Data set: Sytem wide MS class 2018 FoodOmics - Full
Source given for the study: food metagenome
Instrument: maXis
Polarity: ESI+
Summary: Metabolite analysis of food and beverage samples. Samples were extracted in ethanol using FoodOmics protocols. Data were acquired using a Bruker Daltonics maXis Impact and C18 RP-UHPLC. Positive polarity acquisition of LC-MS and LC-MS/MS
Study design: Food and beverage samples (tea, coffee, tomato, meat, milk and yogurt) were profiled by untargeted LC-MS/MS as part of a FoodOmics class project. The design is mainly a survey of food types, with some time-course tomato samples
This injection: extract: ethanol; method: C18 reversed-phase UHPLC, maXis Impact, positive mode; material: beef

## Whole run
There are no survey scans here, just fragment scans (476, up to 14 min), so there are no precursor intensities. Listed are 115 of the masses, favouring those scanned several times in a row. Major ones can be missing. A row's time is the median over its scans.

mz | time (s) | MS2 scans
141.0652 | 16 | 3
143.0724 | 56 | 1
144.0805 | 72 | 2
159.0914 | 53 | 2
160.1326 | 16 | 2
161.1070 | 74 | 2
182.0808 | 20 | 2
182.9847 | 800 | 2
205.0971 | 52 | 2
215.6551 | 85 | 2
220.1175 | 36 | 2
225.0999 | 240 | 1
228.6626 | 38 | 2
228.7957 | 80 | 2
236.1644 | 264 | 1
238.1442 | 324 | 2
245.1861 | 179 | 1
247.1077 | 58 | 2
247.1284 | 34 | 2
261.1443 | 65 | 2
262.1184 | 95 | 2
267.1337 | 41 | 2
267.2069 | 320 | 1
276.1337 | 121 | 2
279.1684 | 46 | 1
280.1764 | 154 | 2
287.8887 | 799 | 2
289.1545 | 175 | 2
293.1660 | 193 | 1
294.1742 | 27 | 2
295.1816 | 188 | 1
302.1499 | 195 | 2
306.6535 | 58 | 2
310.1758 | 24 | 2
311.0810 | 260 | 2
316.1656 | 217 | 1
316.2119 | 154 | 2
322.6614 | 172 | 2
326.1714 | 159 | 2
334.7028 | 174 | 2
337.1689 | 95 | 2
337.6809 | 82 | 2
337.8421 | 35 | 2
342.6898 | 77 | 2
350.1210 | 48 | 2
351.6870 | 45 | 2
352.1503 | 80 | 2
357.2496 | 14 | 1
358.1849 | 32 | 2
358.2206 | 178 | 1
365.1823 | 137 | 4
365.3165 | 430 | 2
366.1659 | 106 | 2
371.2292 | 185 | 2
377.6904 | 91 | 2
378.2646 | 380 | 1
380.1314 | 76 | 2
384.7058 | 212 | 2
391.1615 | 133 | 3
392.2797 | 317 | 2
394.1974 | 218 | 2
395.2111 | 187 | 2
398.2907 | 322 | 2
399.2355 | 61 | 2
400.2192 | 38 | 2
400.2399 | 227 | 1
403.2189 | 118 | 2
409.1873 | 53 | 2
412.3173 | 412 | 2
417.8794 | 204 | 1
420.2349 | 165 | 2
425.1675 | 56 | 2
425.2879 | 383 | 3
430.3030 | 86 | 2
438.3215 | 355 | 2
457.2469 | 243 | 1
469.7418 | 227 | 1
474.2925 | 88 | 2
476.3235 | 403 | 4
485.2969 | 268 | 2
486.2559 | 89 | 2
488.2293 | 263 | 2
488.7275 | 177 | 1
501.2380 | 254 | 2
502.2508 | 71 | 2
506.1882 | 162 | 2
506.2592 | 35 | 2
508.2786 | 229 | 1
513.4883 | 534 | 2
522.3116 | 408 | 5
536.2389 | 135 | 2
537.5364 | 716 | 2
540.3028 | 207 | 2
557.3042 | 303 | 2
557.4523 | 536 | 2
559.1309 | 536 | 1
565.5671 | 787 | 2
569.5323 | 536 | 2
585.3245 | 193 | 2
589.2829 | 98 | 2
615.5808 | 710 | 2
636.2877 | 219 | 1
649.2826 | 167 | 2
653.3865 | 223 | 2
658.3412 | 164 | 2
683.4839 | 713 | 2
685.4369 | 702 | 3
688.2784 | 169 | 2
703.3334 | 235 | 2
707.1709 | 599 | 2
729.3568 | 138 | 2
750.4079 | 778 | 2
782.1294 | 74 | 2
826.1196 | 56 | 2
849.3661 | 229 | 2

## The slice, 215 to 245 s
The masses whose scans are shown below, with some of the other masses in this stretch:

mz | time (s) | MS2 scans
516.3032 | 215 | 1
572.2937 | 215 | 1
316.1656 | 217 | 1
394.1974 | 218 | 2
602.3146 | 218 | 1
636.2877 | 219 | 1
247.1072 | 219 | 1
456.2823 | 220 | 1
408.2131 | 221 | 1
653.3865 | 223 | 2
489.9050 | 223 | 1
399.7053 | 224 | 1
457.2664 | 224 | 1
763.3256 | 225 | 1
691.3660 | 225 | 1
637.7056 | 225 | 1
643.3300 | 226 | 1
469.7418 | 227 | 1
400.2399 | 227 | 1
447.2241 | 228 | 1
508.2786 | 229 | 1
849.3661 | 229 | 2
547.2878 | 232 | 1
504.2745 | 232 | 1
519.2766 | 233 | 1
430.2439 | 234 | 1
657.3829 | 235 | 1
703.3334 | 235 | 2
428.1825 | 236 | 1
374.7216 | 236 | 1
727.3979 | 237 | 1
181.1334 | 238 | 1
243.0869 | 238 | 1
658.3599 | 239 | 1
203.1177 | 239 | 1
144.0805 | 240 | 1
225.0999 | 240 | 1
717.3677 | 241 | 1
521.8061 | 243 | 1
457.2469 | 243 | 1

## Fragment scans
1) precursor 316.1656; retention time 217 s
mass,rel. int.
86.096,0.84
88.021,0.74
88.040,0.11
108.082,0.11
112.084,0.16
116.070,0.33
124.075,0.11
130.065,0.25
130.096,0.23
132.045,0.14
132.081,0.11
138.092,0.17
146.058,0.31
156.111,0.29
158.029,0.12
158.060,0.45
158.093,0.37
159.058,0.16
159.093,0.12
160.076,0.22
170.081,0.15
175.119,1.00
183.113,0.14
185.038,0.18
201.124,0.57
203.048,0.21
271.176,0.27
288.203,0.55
Small ions: 132.081 C9H10N+, 130.096 C5H12N3O+, 130.065 C9H8N+, 116.070 C5H10NO2+, 108.082 C7H10N+, 88.040 C3H6NO2+, 86.096 C5H12N+. Often a marker: 130.065 (indole methylene), 86.096 (leucine or isoleucine immonium); isomers are possible.

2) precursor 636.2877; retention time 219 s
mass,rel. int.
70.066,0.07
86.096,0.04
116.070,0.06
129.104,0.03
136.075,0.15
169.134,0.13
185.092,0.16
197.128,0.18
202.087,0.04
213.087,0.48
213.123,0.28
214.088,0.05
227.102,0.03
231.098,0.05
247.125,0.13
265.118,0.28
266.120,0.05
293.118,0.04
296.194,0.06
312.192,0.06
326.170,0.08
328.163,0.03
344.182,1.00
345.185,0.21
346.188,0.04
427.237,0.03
Small ions: 116.070 C5H10NO2+, 70.066 C4H8N+.

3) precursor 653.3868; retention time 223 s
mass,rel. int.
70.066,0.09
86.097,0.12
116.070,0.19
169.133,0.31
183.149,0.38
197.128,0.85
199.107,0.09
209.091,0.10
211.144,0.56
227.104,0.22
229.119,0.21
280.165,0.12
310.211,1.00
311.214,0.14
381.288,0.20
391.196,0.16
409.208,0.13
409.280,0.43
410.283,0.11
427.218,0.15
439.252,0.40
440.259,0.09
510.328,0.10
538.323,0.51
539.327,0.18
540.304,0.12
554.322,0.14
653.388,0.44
Ion C31H53N6O9+, likely [M+H]+ of C31H52N6O9; structure open.
Peak assignments:
- m/z 70.066 C4H8N+
- m/z 86.097 C5H12N+
- m/z 116.070 C5H10NO2+
- m/z 169.133 C9H17N2O+
- m/z 183.149 C10H19N2O+
- m/z 197.128 C10H17N2O2+
- m/z 199.107 C9H15N2O3+
- m/z 209.091 C10H13N2O3+
- m/z 211.144 C11H19N2O2+
- m/z 280.165 C14H22N3O3+
- m/z 310.211 C16H28N3O3+
- m/z 409.208 C19H29N4O6+
- m/z 427.218 C19H31N4O7+
- m/z 440.259 C18H38N3O9+
- m/z 510.328 C25H44N5O6+
- m/z 538.323 C26H44N5O7+
- m/z 653.388 precursor

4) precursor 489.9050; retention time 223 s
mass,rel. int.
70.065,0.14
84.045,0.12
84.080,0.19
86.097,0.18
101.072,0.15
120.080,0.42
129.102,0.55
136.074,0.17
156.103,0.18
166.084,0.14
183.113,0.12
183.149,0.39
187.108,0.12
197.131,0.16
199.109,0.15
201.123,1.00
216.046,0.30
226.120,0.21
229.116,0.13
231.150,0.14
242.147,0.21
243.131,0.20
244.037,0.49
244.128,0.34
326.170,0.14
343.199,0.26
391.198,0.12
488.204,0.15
Small ions: 120.080 C8H10N+, 86.097 C5H12N+, 84.080 C5H10N+, 84.045 C4H6NO+, 70.065 C4H8N+. Often a marker: 120.080 (phenylalanine immonium), 86.097 (leucine or isoleucine immonium), 84.080 (lysine or pipecolate immonium); isomers are possible.

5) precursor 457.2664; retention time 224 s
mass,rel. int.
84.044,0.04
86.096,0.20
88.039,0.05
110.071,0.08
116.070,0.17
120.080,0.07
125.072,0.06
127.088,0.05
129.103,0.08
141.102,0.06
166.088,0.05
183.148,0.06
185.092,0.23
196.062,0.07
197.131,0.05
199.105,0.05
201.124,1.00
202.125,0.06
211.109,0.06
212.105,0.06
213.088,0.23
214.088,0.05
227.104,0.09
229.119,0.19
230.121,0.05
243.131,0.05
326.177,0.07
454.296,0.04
Small ions: 141.102 C7H13N2O+, 125.072 C6H9N2O+, 120.080 C8H10N+, 116.070 C5H10NO2+, 88.039 C3H6NO2+, 86.096 C5H12N+. Often a marker: 86.096 (leucine or isoleucine immonium); isomers are possible.

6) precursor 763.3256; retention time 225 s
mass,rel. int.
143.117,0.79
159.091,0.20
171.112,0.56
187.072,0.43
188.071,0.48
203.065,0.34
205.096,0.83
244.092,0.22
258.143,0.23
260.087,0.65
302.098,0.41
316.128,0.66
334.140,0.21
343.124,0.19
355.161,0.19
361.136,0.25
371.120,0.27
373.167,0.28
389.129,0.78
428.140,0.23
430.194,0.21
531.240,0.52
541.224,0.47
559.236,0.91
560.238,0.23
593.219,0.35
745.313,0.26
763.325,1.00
Tentative composition C33H47N8O13+.
Peak assignments:
- m/z 143.117 C7H15N2O+
- m/z 159.091 C10H11N2+
- m/z 171.112 C8H15N2O2+
- m/z 188.071 C11H10NO2+
- m/z 203.065 C7H11N2O5+
- m/z 205.096 C11H13N2O2+
- m/z 258.143 C11H20N3O4+
- m/z 745.313 C33H45N8O12+ (H2O lost)
- m/z 763.325 precursor

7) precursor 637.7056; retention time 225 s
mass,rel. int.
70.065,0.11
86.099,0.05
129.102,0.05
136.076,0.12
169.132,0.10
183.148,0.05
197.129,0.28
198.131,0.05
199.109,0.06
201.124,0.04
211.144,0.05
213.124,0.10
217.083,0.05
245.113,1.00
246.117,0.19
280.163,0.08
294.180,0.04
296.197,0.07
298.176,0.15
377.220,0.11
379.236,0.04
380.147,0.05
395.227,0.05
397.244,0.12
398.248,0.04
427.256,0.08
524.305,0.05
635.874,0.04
Small ions: 136.076 C8H10NO+, 70.065 C4H8N+.

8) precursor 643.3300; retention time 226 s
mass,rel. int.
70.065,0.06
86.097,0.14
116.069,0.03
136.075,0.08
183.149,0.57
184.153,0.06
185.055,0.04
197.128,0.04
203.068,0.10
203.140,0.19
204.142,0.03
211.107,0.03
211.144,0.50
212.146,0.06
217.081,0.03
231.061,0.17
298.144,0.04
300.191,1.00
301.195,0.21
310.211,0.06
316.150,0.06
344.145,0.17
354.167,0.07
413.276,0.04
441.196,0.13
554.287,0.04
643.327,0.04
Small ions: 86.097 C5H12N+, 70.065 C4H8N+.

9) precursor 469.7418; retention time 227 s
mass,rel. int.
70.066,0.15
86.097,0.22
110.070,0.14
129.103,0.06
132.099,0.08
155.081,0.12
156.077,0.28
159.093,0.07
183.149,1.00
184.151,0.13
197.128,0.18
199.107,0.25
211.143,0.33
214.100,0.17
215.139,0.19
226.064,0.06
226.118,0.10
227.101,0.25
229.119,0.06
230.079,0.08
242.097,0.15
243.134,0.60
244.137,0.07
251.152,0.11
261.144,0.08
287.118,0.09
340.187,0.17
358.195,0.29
Small ions: 86.097 C5H12N+, 70.066 C4H8N+. Often a marker: 86.097 (leucine or isoleucine immonium), 70.066 (proline immonium); isomers are possible.

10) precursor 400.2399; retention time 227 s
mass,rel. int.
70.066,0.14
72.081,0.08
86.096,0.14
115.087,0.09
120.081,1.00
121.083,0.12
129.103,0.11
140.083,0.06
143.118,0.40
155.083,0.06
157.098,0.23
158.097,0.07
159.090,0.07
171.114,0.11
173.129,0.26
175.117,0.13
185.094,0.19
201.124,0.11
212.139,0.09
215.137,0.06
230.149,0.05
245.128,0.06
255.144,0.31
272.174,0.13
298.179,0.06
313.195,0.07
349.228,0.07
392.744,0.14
Small ions: 158.097 C11H12N+, 120.081 C8H10N+, 115.087 C5H11N2O+, 86.096 C5H12N+, 72.081 C4H10N+, 70.066 C4H8N+. Often a marker: 120.081 (phenylalanine immonium); isomers are possible.

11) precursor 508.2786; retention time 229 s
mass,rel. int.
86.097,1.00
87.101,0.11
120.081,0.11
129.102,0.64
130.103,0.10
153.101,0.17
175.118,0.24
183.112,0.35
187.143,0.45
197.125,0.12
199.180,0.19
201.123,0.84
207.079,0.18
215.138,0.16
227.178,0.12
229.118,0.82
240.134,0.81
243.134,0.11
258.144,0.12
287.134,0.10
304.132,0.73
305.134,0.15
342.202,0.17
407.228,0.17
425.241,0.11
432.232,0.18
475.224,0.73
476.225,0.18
Small ions: 120.081 C8H10N+, 86.097 C5H12N+. Often a marker: 86.097 (leucine or isoleucine immonium); isomers are possible.

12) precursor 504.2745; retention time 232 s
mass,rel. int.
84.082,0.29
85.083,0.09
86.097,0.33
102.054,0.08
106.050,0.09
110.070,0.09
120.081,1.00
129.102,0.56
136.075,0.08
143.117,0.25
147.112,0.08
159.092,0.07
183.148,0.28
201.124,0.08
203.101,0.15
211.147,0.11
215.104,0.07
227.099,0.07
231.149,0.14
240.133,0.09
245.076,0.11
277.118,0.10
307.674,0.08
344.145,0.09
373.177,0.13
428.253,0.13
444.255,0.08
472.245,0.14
Small ions: 147.112 C6H15N2O2+, 120.081 C8H10N+, 106.050 C3H8NO3+, 102.054 C4H8NO2+, 86.097 C5H12N+, 84.082 C5H10N+. Often a marker: 120.081 (phenylalanine immonium), 86.097 (leucine or isoleucine immonium), 84.082 (lysine or pipecolate immonium); isomers are possible.

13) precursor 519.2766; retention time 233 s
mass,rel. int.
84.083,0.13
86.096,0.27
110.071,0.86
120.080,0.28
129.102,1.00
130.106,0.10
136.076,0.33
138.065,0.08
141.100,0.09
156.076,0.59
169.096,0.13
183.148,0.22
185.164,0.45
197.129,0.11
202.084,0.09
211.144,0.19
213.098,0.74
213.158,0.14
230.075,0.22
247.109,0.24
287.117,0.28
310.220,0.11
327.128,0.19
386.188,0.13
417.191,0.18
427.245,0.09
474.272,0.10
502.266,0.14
Small ions: 136.076 C8H10NO+, 120.080 C8H10N+, 86.096 C5H12N+. Often a marker: 136.076 (tyrosine immonium), 120.080 (phenylalanine immonium), 86.096 (leucine or isoleucine immonium); isomers are possible.

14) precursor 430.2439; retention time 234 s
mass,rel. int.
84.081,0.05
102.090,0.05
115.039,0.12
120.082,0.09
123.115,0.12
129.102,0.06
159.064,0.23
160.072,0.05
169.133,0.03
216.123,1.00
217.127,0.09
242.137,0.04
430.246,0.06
Likely COC(=O)CCC(=O)OCCN1C(C)(C)CC(OC(=O)CCC(=O)OC)CC1(C)C (C21H35NO8, [M+H]+).
Peak assignments:
- m/z 84.081 C5H10N+ tetrahydropyridinium (piperidine type)
- m/z 102.090 C5H12NO+
- m/z 115.039 C5H7O3+ from *C(=O)CCC(=O)OC
- m/z 159.064 C7H11O4+ from *CCOC(=O)CCC(=O)OC
- m/z 216.123 C10H18NO4+
- m/z 242.137 C12H20NO4+
- m/z 430.246 precursor
Chance of each structure for C21H35NO8 [M+H]+:
- COC(=O)CCC(=O)OCCN1C(C)(C)CC(OC(=O)CCC(=O)OC)CC1(C)C, p=0.77
- something else, p=0.23

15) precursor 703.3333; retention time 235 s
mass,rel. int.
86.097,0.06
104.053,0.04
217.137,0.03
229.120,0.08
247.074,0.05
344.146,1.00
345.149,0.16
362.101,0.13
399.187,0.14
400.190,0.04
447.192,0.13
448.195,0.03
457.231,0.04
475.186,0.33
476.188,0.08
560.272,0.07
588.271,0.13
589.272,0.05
Ion C30H51N6O11S+, likely [M+H]+ of C30H50N6O11S; structure open.
Peak assignments:
- m/z 86.097 C5H12N+
- m/z 229.120 C11H13N6+
- m/z 475.186 C19H31N4O8S+
- m/z 588.271 C25H42N5O9S+

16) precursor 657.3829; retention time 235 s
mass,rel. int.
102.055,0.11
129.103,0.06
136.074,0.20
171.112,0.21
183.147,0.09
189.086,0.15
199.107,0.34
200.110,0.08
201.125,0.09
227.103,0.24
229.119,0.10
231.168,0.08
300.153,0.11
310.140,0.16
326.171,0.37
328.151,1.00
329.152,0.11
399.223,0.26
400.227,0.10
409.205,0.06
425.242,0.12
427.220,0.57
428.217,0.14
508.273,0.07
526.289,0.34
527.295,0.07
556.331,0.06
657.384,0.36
Small ions: 102.055 C4H8NO2+.

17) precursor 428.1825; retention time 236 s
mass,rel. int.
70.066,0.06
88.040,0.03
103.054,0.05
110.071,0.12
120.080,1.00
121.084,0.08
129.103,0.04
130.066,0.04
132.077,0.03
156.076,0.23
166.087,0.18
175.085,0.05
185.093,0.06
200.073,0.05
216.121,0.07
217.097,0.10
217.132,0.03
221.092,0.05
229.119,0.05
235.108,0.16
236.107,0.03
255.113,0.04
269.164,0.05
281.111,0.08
Tentatively Phe-Asp-Phe, NC(Cc1ccccc1)C(=O)NC(CC(=O)O)C(=O)NC(Cc1ccccc1)C(=O)O or a related isomer (C22H25N3O6, [M+H]+).
Peak assignments:
- m/z 103.054 C8H7+
- m/z 110.071 C5H8N3+
- m/z 120.080 C8H10N+
- m/z 156.076 C6H10N3O2+
- m/z 175.085 C10H11N2O+
- m/z 185.093 C8H13N2O3+
- m/z 217.097 C12H13N2O2+
- m/z 221.092 C11H13N2O3+
- m/z 229.119 C10H17N2O4+
- m/z 235.108 C12H15N2O3+
- m/z 269.164 C17H21N2O+
- m/z 281.111 C13H17N2O5+

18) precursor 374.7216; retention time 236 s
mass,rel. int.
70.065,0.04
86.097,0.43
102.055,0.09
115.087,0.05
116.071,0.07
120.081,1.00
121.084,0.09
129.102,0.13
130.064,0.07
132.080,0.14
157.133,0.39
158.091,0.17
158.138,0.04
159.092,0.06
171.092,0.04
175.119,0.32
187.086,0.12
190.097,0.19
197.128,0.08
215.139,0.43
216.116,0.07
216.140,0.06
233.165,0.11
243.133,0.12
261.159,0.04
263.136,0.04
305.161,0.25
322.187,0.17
Small ions: 132.080 C9H10N+, 130.064 C9H8N+, 120.081 C8H10N+, 116.071 C5H10NO2+, 102.055 C4H8NO2+, 86.097 C5H12N+. Often a marker: 120.081 (phenylalanine immonium), 86.097 (leucine or isoleucine immonium); isomers are possible.

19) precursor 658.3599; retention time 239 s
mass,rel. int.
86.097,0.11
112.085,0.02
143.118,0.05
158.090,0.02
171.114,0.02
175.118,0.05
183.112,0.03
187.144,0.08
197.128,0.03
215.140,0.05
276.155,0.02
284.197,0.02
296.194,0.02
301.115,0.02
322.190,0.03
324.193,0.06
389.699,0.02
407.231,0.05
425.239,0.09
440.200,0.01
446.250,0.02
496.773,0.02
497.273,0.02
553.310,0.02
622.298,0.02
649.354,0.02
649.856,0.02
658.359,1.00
Small ions: 143.118 C7H15N2O+, 86.097 C5H12N+. Often a marker: 86.097 (leucine or isoleucine immonium); isomers are possible.

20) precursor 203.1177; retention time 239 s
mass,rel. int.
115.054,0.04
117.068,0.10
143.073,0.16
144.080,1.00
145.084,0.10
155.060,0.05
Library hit: N-Acetyltryptamine; C12H14N2O; [M+H]+; CC(=O)NCCc1c[nH]c2ccccc12.
Peak assignments:
- m/z 115.054 C9H7+ (C3H8N2O lost)
- m/z 143.073 C10H9N+•
- m/z 144.080 C10H10N+ from *CCc1c[nH]c2ccccc12
- m/z 155.060 C10H7N2+

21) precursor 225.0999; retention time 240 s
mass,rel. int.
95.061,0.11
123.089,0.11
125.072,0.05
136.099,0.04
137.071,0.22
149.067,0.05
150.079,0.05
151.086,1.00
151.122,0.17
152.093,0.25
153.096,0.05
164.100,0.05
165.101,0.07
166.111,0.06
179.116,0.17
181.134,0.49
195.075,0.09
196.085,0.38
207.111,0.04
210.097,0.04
Elutes with scan 20, and the two masses fit one molecule, C12H14N2O, as [M+H]+ there and [M+Na]+ here. Likely N-Acetyltryptamine, CC(=O)NCCc1c[nH]c2ccccc12 (C12H14N2O, [M+Na]+). Another ion of the same compound would help confirm this.
Peak assignments:
- m/z 95.061 C5H7N2+
- m/z 137.071 C7H9N2O+ (C5H5Na lost)
- m/z 151.086 C8H11N2O+ (C4H3Na lost)
- m/z 152.093 C8H12N2O+•
- m/z 165.101 C9H13N2O+ (C3HNa lost)

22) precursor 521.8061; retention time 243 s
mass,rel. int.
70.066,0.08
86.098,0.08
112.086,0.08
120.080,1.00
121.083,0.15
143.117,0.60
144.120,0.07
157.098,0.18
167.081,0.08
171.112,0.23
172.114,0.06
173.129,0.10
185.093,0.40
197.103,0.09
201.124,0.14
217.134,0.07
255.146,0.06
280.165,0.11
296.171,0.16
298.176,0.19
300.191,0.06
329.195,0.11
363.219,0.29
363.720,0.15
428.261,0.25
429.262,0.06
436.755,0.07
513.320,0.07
Small ions: 120.080 C8H10N+, 70.066 C4H8N+. Often a marker: 120.080 (phenylalanine immonium); isomers are possible.

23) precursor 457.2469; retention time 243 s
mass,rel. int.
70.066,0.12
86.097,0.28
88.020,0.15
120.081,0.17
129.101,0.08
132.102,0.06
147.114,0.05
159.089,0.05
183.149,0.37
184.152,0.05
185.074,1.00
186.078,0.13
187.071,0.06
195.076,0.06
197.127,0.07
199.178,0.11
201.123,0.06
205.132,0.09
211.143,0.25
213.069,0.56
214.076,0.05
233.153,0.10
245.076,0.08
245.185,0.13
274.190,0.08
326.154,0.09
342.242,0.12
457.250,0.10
Small ions: 132.102 C6H14NO2+, 120.081 C8H10N+, 86.097 C5H12N+. Often a marker: 120.081 (phenylalanine immonium), 86.097 (leucine or isoleucine immonium); isomers are possible.

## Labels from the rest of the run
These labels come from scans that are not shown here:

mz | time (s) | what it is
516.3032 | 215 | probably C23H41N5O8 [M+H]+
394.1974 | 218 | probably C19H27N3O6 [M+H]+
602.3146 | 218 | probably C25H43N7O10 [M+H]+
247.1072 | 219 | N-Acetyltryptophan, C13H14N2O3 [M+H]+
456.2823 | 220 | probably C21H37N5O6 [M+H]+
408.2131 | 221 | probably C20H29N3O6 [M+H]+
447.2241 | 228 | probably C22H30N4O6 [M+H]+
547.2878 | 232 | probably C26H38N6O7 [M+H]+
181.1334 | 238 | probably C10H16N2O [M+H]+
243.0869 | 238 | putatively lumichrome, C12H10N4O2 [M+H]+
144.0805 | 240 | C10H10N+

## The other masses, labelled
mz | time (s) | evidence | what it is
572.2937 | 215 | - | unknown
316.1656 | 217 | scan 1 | unknown
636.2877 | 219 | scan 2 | unknown
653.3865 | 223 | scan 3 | probably C31H52N6O9 [M+H]+
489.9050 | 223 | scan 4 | unknown
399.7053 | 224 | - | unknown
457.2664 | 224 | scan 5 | unknown
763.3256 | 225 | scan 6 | tentatively C33H47N8O13+
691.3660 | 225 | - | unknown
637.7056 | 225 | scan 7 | unknown
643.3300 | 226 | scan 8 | unknown
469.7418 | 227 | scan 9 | unknown
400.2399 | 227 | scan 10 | unknown
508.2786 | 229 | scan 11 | unknown
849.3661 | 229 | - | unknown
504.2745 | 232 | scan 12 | unknown
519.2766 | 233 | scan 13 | unknown
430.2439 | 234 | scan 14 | likely COC(=O)CCC(=O)OCCN1C(C)(C)CC(OC(=O)CCC(=O)OC)CC1(C)C, C21H35NO8 [M+H]+, usually a lab contaminant
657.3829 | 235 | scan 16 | unknown
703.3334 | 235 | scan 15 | probably C30H50N6O11S [M+H]+
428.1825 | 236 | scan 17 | tentatively Phe-Asp-Phe or an isomer, C22H25N3O6 [M+H]+
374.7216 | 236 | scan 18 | unknown
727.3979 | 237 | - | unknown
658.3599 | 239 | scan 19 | unknown
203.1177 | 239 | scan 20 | putatively N-Acetyltryptamine, C12H14N2O [M+H]+
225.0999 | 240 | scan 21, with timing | probably [M+Na]+ of the molecule that gives 203.1177 (putatively N-Acetyltryptamine)
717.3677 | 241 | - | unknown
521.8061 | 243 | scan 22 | unknown
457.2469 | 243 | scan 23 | unknown

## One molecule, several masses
- At 239 s, 2 masses probably come from one molecule, putatively N-Acetyltryptamine (C12H14N2O): 203.1177 [M+H]+ and 225.0999 [M+Na]+.